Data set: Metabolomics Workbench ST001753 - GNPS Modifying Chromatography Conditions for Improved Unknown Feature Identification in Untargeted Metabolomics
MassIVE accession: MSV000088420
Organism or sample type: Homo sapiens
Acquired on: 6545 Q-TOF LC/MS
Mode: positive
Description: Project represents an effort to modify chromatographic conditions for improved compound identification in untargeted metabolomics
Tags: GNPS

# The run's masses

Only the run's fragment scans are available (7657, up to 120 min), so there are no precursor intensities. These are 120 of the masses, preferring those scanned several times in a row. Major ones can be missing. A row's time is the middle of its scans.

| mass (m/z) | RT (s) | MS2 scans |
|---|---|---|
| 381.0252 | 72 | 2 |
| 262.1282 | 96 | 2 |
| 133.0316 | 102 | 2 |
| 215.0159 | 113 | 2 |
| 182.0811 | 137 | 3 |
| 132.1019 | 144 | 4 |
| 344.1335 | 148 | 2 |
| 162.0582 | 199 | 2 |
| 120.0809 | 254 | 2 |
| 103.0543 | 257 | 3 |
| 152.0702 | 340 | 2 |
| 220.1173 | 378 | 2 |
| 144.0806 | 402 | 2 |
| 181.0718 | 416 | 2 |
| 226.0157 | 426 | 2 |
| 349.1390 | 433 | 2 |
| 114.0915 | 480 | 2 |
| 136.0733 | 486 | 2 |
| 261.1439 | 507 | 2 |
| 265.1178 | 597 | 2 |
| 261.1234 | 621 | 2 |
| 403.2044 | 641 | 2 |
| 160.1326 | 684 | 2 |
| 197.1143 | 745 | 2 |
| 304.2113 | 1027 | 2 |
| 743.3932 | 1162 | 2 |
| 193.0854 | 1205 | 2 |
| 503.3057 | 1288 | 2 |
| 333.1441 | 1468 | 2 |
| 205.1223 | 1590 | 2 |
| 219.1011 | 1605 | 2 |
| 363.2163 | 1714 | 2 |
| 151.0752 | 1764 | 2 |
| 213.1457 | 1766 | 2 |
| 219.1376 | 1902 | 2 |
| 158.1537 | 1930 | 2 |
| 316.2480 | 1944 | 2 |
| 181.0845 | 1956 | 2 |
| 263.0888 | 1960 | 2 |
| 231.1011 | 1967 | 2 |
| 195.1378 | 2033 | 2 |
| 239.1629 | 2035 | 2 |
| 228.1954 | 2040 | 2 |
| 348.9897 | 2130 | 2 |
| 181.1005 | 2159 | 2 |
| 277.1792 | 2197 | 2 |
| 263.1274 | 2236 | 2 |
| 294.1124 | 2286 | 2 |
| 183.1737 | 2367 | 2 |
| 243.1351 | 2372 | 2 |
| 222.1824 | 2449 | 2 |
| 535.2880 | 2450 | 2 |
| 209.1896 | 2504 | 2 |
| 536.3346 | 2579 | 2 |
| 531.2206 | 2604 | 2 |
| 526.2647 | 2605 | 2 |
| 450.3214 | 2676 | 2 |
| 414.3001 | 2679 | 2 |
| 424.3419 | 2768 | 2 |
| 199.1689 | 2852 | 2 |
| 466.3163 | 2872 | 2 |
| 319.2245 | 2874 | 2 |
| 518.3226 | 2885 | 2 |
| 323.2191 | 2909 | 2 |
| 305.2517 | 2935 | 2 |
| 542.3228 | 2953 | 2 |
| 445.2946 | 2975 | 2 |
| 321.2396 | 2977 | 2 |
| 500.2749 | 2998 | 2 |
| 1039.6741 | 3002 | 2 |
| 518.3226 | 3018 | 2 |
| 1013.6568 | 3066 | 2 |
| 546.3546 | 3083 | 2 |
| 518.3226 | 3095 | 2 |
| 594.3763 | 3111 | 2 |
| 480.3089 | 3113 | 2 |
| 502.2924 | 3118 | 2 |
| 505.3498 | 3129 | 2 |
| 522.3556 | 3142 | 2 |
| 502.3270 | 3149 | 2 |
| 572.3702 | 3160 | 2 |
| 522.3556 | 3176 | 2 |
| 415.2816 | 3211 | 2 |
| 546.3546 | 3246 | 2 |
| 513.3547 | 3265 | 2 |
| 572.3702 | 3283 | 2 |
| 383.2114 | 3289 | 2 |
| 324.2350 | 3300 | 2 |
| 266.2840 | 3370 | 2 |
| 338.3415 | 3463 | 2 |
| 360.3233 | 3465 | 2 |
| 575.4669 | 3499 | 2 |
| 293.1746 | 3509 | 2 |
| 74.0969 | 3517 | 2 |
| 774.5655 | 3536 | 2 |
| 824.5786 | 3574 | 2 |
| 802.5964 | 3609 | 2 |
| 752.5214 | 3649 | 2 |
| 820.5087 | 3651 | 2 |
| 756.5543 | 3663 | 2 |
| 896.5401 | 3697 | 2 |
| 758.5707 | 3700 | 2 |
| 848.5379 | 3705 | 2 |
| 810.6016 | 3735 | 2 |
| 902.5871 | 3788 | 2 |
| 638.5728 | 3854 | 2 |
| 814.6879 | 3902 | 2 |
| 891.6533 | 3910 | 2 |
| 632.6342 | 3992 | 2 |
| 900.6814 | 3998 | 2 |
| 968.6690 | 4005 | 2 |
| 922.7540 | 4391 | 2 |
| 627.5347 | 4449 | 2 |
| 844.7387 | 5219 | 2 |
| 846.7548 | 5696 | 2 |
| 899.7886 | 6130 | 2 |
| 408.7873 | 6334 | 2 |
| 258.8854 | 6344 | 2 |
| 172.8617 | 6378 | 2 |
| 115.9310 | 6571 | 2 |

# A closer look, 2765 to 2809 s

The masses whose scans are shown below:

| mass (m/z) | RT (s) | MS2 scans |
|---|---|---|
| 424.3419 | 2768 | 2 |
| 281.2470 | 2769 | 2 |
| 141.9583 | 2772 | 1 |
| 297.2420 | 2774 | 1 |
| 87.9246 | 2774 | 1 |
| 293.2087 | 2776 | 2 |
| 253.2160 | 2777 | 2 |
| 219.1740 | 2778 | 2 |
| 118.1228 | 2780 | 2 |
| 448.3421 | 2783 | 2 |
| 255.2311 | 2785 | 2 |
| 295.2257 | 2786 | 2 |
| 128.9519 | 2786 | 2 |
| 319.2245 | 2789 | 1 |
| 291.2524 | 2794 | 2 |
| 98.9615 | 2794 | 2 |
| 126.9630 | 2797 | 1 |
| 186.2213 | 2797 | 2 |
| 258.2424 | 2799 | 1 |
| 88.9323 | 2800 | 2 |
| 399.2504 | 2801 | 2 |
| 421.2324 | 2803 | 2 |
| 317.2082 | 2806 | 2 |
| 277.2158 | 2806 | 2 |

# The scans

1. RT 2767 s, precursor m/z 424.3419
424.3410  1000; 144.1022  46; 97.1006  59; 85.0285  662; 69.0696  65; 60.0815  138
Ion formula C25H46NO4+; adduct and structure open. Likely class: Fatty Acyls.
Fragment ions:
m/z 60.0815 C3H10N+
m/z 69.0696 C5H9+
m/z 85.0285 C4H5O2+
m/z 97.1006 C7H13+
m/z 144.1022 C7H14NO2+
m/z 424.3410 precursor

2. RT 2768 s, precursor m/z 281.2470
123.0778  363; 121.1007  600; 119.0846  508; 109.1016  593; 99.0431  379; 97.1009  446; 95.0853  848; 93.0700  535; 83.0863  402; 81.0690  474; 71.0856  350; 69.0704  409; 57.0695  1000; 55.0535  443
Ion formula C18H33O2+; adduct and structure open.
Fragment ions:
m/z 55.0535 C4H7+
m/z 57.0695 C4H9+
m/z 69.0704 C5H9+
m/z 71.0856 C5H11+
m/z 81.0690 C6H9+
m/z 83.0863 C6H11+
m/z 93.0700 C7H9+
m/z 95.0853 C7H11+
m/z 97.1009 C7H13+
m/z 99.0431 C5H7O2+
m/z 109.1016 C8H13+
m/z 119.0846 C9H11+
m/z 121.1007 C9H13+

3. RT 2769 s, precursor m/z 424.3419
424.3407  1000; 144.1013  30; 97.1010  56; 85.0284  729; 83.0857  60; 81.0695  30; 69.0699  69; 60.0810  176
Ion formula C25H46NO4+; adduct and structure open. Likely class: Fatty Acyls.
Fragment ions:
m/z 60.0810 C3H10N+
m/z 69.0699 C5H9+
m/z 81.0695 C6H9+
m/z 83.0857 C6H11+
m/z 85.0284 C4H5O2+
m/z 97.1010 C7H13+
m/z 144.1013 C7H14NO2+
m/z 424.3407 precursor

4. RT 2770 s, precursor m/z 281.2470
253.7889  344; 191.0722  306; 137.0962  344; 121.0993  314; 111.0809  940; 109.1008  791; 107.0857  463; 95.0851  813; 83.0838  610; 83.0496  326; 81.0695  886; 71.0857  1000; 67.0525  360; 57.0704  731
Ion formula C18H33O2+; adduct and structure open.
Fragment ions:
m/z 57.0704 C4H9+
m/z 71.0857 C5H11+
m/z 81.0695 C6H9+
m/z 83.0496 C5H7O+
m/z 95.0851 C7H11+
m/z 107.0857 C8H11+
m/z 109.1008 C8H13+
m/z 111.0809 C7H11O+
m/z 137.0962 C9H13O+

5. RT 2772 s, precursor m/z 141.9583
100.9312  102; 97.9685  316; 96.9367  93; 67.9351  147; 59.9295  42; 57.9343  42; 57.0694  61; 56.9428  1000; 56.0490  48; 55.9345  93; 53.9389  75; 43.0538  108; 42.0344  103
Likely inorganic or metal-containing ion.

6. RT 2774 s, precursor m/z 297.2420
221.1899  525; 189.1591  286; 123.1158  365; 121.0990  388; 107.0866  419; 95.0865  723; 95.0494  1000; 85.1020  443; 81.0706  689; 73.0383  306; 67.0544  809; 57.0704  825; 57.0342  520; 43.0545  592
Ion formula C18H33O3+; adduct and structure open.
Fragment ions:
m/z 43.0545 C3H7+
m/z 57.0342 C3H5O+
m/z 57.0704 C4H9+
m/z 67.0544 C5H7+
m/z 81.0706 C6H9+
m/z 95.0494 C6H7O+
m/z 123.1158 C9H15+
m/z 221.1899 C15H25O+ (C3H8O2 lost)

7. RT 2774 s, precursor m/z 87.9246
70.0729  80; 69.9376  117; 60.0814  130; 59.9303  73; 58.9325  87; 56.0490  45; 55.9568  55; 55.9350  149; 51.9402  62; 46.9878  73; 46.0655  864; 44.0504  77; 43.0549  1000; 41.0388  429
No formula scored well. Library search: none.

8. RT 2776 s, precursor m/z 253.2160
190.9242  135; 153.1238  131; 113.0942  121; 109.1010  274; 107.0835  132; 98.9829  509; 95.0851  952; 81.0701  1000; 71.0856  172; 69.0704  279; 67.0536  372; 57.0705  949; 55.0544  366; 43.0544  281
Ion formula C16H29O2+; adduct and structure open.
Fragment ions:
m/z 43.0544 C3H7+
m/z 55.0544 C4H7+
m/z 57.0705 C4H9+
m/z 67.0536 C5H7+
m/z 69.0704 C5H9+
m/z 71.0856 C5H11+
m/z 81.0701 C6H9+
m/z 95.0851 C7H11+
m/z 109.1010 C8H13+

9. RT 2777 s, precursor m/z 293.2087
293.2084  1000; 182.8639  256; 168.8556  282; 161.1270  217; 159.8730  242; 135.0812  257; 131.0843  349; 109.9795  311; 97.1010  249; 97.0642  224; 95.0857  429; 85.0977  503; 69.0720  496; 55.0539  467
Low-mass fragments fit 97.1010 C7H13+, 95.0857 C7H11+, 55.0539 C4H7+. No formula scored well. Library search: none.

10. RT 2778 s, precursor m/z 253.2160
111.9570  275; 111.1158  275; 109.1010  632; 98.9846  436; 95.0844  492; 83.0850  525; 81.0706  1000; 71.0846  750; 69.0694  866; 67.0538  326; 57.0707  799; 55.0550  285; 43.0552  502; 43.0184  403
Ion formula C16H29O2+; adduct and structure open.
Fragment ions:
m/z 43.0184 C2H3O+
m/z 55.0550 C4H7+
m/z 57.0707 C4H9+
m/z 67.0538 C5H7+
m/z 69.0694 C5H9+
m/z 71.0846 C5H11+
m/z 81.0706 C6H9+
m/z 83.0850 C6H11+
m/z 95.0844 C7H11+
m/z 109.1010 C8H13+
m/z 111.1158 C8H15+

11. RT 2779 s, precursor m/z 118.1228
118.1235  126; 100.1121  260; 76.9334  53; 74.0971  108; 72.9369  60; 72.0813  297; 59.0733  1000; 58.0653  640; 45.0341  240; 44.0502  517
Likely N,N-Diethylethanolamine, CCN(CC)CCO (C6H15NO, [M+H]+). Likely class: Organonitrogen compounds.
Fragment ions:
m/z 44.0502 C2H6N+ (C4H10O lost)
m/z 45.0341 C2H5O+ (C4H11N lost)
m/z 58.0653 C3H8N+ (C3H8O lost)
m/z 72.0813 C4H10N+ (C2H6O lost)
m/z 74.0971 C4H12N+ (C2H4O lost)
m/z 100.1121 C6H14N+ (H2O lost)
m/z 118.1235 precursor
Structure candidates for C6H15NO [M+H]+, most likely first:
N,N-Diethylethanolamine, CCN(CC)CCO 80%
none of these 20%

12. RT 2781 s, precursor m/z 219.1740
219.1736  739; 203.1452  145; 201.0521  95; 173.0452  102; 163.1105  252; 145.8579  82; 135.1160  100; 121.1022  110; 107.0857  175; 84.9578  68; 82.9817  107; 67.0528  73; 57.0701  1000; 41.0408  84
Ion formula C15H23O+; adduct and structure open. A better scan would help confirm this.
Fragment ions:
m/z 57.0701 C4H9+
m/z 107.0857 C8H11+
m/z 135.1160 C10H15+ (C5H8O lost)
m/z 163.1105 C11H15O+ (C4H8 lost)
m/z 219.1736 precursor
Structure candidates for C15H22O [M+H]+, most likely first:
C=C1C=C(C(C)(C)C)C(=O)C(C(C)(C)C)=C1 16%
3,5-Di-tert-butylbenzaldehyde, CC(C)(C)c1cc(C=O)cc(C(C)(C)C)c1 4%
none of these 80%

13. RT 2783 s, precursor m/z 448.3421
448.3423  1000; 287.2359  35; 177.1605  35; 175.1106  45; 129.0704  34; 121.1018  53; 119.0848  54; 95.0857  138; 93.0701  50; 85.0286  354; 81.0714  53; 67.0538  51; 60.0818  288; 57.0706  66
Ion formula C27H46NO4+; adduct and structure open.
Fragment ions:
m/z 57.0706 C4H9+
m/z 67.0538 C5H7+
m/z 85.0286 C4H5O2+
m/z 93.0701 C7H9+
m/z 95.0857 C7H11+
m/z 119.0848 C9H11+
m/z 121.1018 C9H13+
m/z 129.0704 C10H9+
m/z 175.1106 C12H15O+
m/z 287.2359 C20H31O+
m/z 448.3423 precursor

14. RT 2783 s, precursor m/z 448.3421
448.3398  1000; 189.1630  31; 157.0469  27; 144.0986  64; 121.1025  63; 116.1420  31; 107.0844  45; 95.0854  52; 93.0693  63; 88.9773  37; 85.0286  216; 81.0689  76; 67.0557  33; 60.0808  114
Ion formula C27H46NO4+; adduct and structure open. Likely class: Fatty Acyls.
Fragment ions:
m/z 60.0808 C3H10N+
m/z 81.0689 C6H9+
m/z 85.0286 C4H5O2+
m/z 93.0693 C7H9+
m/z 95.0854 C7H11+
m/z 107.0844 C8H11+
m/z 189.1630 C14H21+
m/z 448.3398 precursor

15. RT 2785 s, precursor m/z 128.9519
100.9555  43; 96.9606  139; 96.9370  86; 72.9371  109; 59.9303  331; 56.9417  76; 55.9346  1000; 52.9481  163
Likely inorganic or metal-containing ion.

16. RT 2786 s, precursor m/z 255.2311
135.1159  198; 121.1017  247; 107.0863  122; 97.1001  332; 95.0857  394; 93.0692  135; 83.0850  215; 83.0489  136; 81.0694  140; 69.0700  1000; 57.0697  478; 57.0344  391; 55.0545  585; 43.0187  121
Ion formula C16H31O2+; adduct and structure open. Likely class: Fatty Acyls.
Fragment ions:
m/z 43.0187 C2H3O+
m/z 55.0545 C4H7+
m/z 57.0697 C4H9+
m/z 69.0700 C5H9+
m/z 81.0694 C6H9+
m/z 83.0489 C5H7O+
m/z 83.0850 C6H11+
m/z 93.0692 C7H9+
m/z 95.0857 C7H11+
m/z 97.1001 C7H13+
m/z 121.1017 C9H13+
m/z 135.1159 C10H15+

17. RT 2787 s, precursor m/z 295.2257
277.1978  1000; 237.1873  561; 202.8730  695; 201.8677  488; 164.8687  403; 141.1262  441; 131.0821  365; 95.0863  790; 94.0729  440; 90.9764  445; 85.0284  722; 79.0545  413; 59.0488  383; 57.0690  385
Low-mass fragments fit 85.0284 C4H5O2+, 79.0545 C6H7+, 59.0488 C3H7O+, 57.0690 C4H9+. No formula scored well. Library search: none.

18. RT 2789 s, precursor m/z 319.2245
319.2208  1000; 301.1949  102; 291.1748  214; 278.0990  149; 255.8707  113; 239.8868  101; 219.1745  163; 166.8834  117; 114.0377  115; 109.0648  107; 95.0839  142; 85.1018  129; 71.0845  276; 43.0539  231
Low-mass fragments fit 109.0648 C7H9O+, 85.1018 C6H13+, 71.0845 C5H11+, 43.0539 C3H7+. No formula scored well. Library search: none.

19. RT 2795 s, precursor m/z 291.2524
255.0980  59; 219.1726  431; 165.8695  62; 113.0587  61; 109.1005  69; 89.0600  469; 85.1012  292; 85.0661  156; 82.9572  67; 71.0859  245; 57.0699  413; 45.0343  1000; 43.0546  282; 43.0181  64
Ion formula probably C16H35O4+. The call may need more than this one scan.
Fragment ions:
m/z 43.0181 C2H3O+
m/z 43.0546 C3H7+
m/z 45.0343 C2H5O+
m/z 57.0699 C4H9+
m/z 71.0859 C5H11+
m/z 85.1012 C6H13+
m/z 109.1005 C8H13+
m/z 113.0587 C6H9O2+
Structure candidates for C16H34O4 [M+H]+, most likely first:
2-[2-(2-decoxyethoxy)ethoxy]ethanol, CCCCCCCCCCOCCOCCOCCO 16%
none of these 84%

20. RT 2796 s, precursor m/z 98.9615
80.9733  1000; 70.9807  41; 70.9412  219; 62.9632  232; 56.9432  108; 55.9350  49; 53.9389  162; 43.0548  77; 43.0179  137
Likely inorganic or metal-containing ion.

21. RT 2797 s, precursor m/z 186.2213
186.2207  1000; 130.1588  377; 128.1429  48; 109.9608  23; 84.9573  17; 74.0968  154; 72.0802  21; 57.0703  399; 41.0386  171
Ion formula C12H28N+; adduct and structure open.
Fragment ions:
m/z 41.0386 C3H5+
m/z 57.0703 C4H9+
m/z 72.0802 C4H10N+
m/z 74.0968 C4H12N+
m/z 128.1429 C8H18N+ (C4H10 lost)
m/z 130.1588 C8H20N+ (C4H8 lost)
m/z 186.2207 precursor

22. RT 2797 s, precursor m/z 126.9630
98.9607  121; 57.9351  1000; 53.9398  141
Likely inorganic or metal-containing ion.

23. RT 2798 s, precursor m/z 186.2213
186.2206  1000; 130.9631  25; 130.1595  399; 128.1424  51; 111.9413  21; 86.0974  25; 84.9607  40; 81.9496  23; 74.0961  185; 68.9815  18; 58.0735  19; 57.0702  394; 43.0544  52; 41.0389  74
Ion formula C12H28N+; adduct and structure open. Likely class: Organonitrogen compounds.
Fragment ions:
m/z 41.0389 C3H5+
m/z 43.0544 C3H7+
m/z 57.0702 C4H9+
m/z 74.0961 C4H12N+
m/z 128.1424 C8H18N+ (C4H10 lost)
m/z 130.1595 C8H20N+ (C4H8 lost)
m/z 186.2206 precursor

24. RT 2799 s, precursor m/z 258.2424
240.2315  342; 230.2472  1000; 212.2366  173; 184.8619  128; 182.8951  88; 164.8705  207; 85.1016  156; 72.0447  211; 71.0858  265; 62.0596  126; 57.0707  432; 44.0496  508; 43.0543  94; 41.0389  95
C15H32NO2+; most likely C15H31NO2 as [M+H]+. No structure assigned.
Fragment ions:
m/z 41.0389 C3H5+
m/z 43.0543 C3H7+
m/z 44.0496 C2H6N+
m/z 57.0707 C4H9+
m/z 62.0596 C2H8NO+
m/z 71.0858 C5H11+
m/z 72.0447 C3H6NO+
m/z 85.1016 C6H13+
m/z 212.2366 C14H30N+ (CH2O2 lost)
m/z 230.2472 C14H32NO+ (CO lost)
m/z 240.2315 C15H30NO+ (H2O lost)
Structure candidates for C15H31NO2 [M+H]+, most likely first:
CCCCCCCCCCCCN(C=O)CCO (in silico) 12%
none of these 88%

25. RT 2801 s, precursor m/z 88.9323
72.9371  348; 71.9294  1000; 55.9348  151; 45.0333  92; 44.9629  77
Likely inorganic or metal-containing ion.

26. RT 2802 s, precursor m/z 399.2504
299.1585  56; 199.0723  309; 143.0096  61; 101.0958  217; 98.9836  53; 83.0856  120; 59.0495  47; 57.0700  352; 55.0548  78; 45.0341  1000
Likely Tri(butoxyethyl)phosphate, CCCCOCCOP(=O)(OCCOCCCC)OCCOCCCC (C18H39O7P, [M+H]+).
Fragment ions:
m/z 45.0341 C2H5O+
m/z 55.0548 C4H7+
m/z 57.0700 C4H9+
m/z 59.0495 C3H7O+
m/z 83.0856 C6H11+
m/z 98.9836 H4O4P+
m/z 101.0958 C6H13O+
m/z 143.0096 C2H8O5P+
m/z 199.0723 C6H16O5P+
Structure candidates for C18H39O7P [M+H]+, most likely first:
Tri(butoxyethyl)phosphate, CCCCOCCOP(=O)(OCCOCCCC)OCCOCCCC 86%
tris[2-(2-methylpropoxy)ethyl] phosphate, CC(C)COCCOP(=O)(OCCOCC(C)C)OCCOCC(C)C 5%
none of these 9%

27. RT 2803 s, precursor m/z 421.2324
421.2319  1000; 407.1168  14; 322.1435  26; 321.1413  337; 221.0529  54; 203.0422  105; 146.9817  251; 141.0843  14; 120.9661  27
Comes out with scan 26, and the two masses fit one molecule, C18H39O7P, as [M+H]+ there and [M+Na]+ here. Putatively Tri(butoxyethyl)phosphate (C18H39O7P, [M+Na]+): C(C)CCOCCOP(=O)(OCCOCCCC)OCCOCCCC.
Fragment ions:
m/z 146.9817 C2H5NaO4P+
m/z 321.1413 C12H27NaO6P+
m/z 421.2319 precursor

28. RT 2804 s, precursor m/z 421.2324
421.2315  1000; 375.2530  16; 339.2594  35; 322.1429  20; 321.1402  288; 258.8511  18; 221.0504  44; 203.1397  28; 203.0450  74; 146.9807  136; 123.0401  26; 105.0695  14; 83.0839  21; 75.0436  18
Elutes with scan 26, and the two masses fit one molecule, C18H39O7P, as [M+H]+ there and [M+Na]+ here. So this ion is probably C18H39NaO7P+.

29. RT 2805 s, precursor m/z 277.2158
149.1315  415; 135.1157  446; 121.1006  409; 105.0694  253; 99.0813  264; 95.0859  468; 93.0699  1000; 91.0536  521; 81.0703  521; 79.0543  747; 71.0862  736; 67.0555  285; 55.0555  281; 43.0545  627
Ion formula C18H29O2+; adduct and structure open.
Fragment ions:
m/z 43.0545 C3H7+
m/z 71.0862 C5H11+
m/z 79.0543 C6H7+
m/z 81.0703 C6H9+
m/z 91.0536 C7H7+
m/z 93.0699 C7H9+
m/z 95.0859 C7H11+
m/z 105.0694 C8H9+
m/z 121.1006 C9H13+
m/z 135.1157 C10H15+
m/z 149.1315 C11H17+

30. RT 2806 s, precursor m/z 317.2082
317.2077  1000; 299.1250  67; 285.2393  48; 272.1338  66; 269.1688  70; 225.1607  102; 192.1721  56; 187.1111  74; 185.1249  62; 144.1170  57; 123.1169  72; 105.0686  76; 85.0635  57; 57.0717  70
Ion formula probably C18H30NaO3+.

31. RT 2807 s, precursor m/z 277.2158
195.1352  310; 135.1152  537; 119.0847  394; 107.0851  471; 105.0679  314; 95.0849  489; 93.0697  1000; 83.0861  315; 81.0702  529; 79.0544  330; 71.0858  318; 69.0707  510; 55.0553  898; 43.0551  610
Ion formula C18H29O2+; adduct and structure open.
Fragment ions:
m/z 43.0551 C3H7+
m/z 69.0707 C5H9+
m/z 71.0858 C5H11+
m/z 79.0544 C6H7+
m/z 81.0702 C6H9+
m/z 83.0861 C6H11+
m/z 93.0697 C7H9+
m/z 95.0849 C7H11+
m/z 107.0851 C8H11+
m/z 119.0847 C9H11+

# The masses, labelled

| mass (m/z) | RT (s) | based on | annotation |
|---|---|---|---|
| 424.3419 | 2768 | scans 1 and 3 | C25H46NO4+ |
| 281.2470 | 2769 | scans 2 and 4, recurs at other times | C18H33O2+ (perhaps background, or a peak's tail) |
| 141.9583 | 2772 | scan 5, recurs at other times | probably an inorganic or metal-containing ion (perhaps background, or a peak's tail) |
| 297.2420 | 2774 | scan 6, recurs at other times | C18H33O3+ (perhaps background, or a peak's tail) |
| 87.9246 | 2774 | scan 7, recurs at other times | no label (perhaps background, or a peak's tail) |
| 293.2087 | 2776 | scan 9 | no label |
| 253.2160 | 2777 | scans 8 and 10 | C16H29O2+ |
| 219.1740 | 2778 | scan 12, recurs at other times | probably C15H23O+ (perhaps background, or a peak's tail) |
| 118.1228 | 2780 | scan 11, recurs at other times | likely N,N-Diethylethanolamine, C6H15NO [M+H]+, usually a lab contaminant (perhaps background, or a peak's tail) |
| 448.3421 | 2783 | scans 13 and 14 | C27H46NO4+ |
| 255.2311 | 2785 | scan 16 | C16H31O2+ |
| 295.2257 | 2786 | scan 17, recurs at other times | no label (perhaps background, or a peak's tail) |
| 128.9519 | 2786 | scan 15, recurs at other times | probably an inorganic or metal-containing ion (perhaps background, or a peak's tail) |
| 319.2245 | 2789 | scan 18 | no label |
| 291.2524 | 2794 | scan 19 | tentatively C16H35O4+ |
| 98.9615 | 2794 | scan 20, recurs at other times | probably an inorganic or metal-containing ion (perhaps background, or a peak's tail) |
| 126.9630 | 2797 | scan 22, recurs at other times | probably an inorganic or metal-containing ion (perhaps background, or a peak's tail) |
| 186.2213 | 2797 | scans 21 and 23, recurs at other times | C12H28N+ (perhaps background, or a peak's tail) |
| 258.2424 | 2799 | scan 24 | probably C15H31NO2 [M+H]+ |
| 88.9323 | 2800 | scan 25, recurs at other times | probably an inorganic or metal-containing ion (perhaps background, or a peak's tail) |
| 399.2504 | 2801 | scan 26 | likely Tri(butoxyethyl)phosphate, C18H39O7P [M+H]+, usually a lab contaminant |
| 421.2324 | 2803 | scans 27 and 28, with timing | probably [M+Na]+ of the molecule that gives 399.2504 (likely Tri(butoxyethyl)phosphate), usually a lab contaminant |
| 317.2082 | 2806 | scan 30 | tentatively C18H30NaO3+ |
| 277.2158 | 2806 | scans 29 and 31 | C18H29O2+ |

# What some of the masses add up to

- At 2801 s, 2 masses probably come from one molecule, likely Tri(butoxyethyl)phosphate (C18H39O7P), usually a lab contaminant: 399.2504 [M+H]+ and 421.2324 [M+Na]+.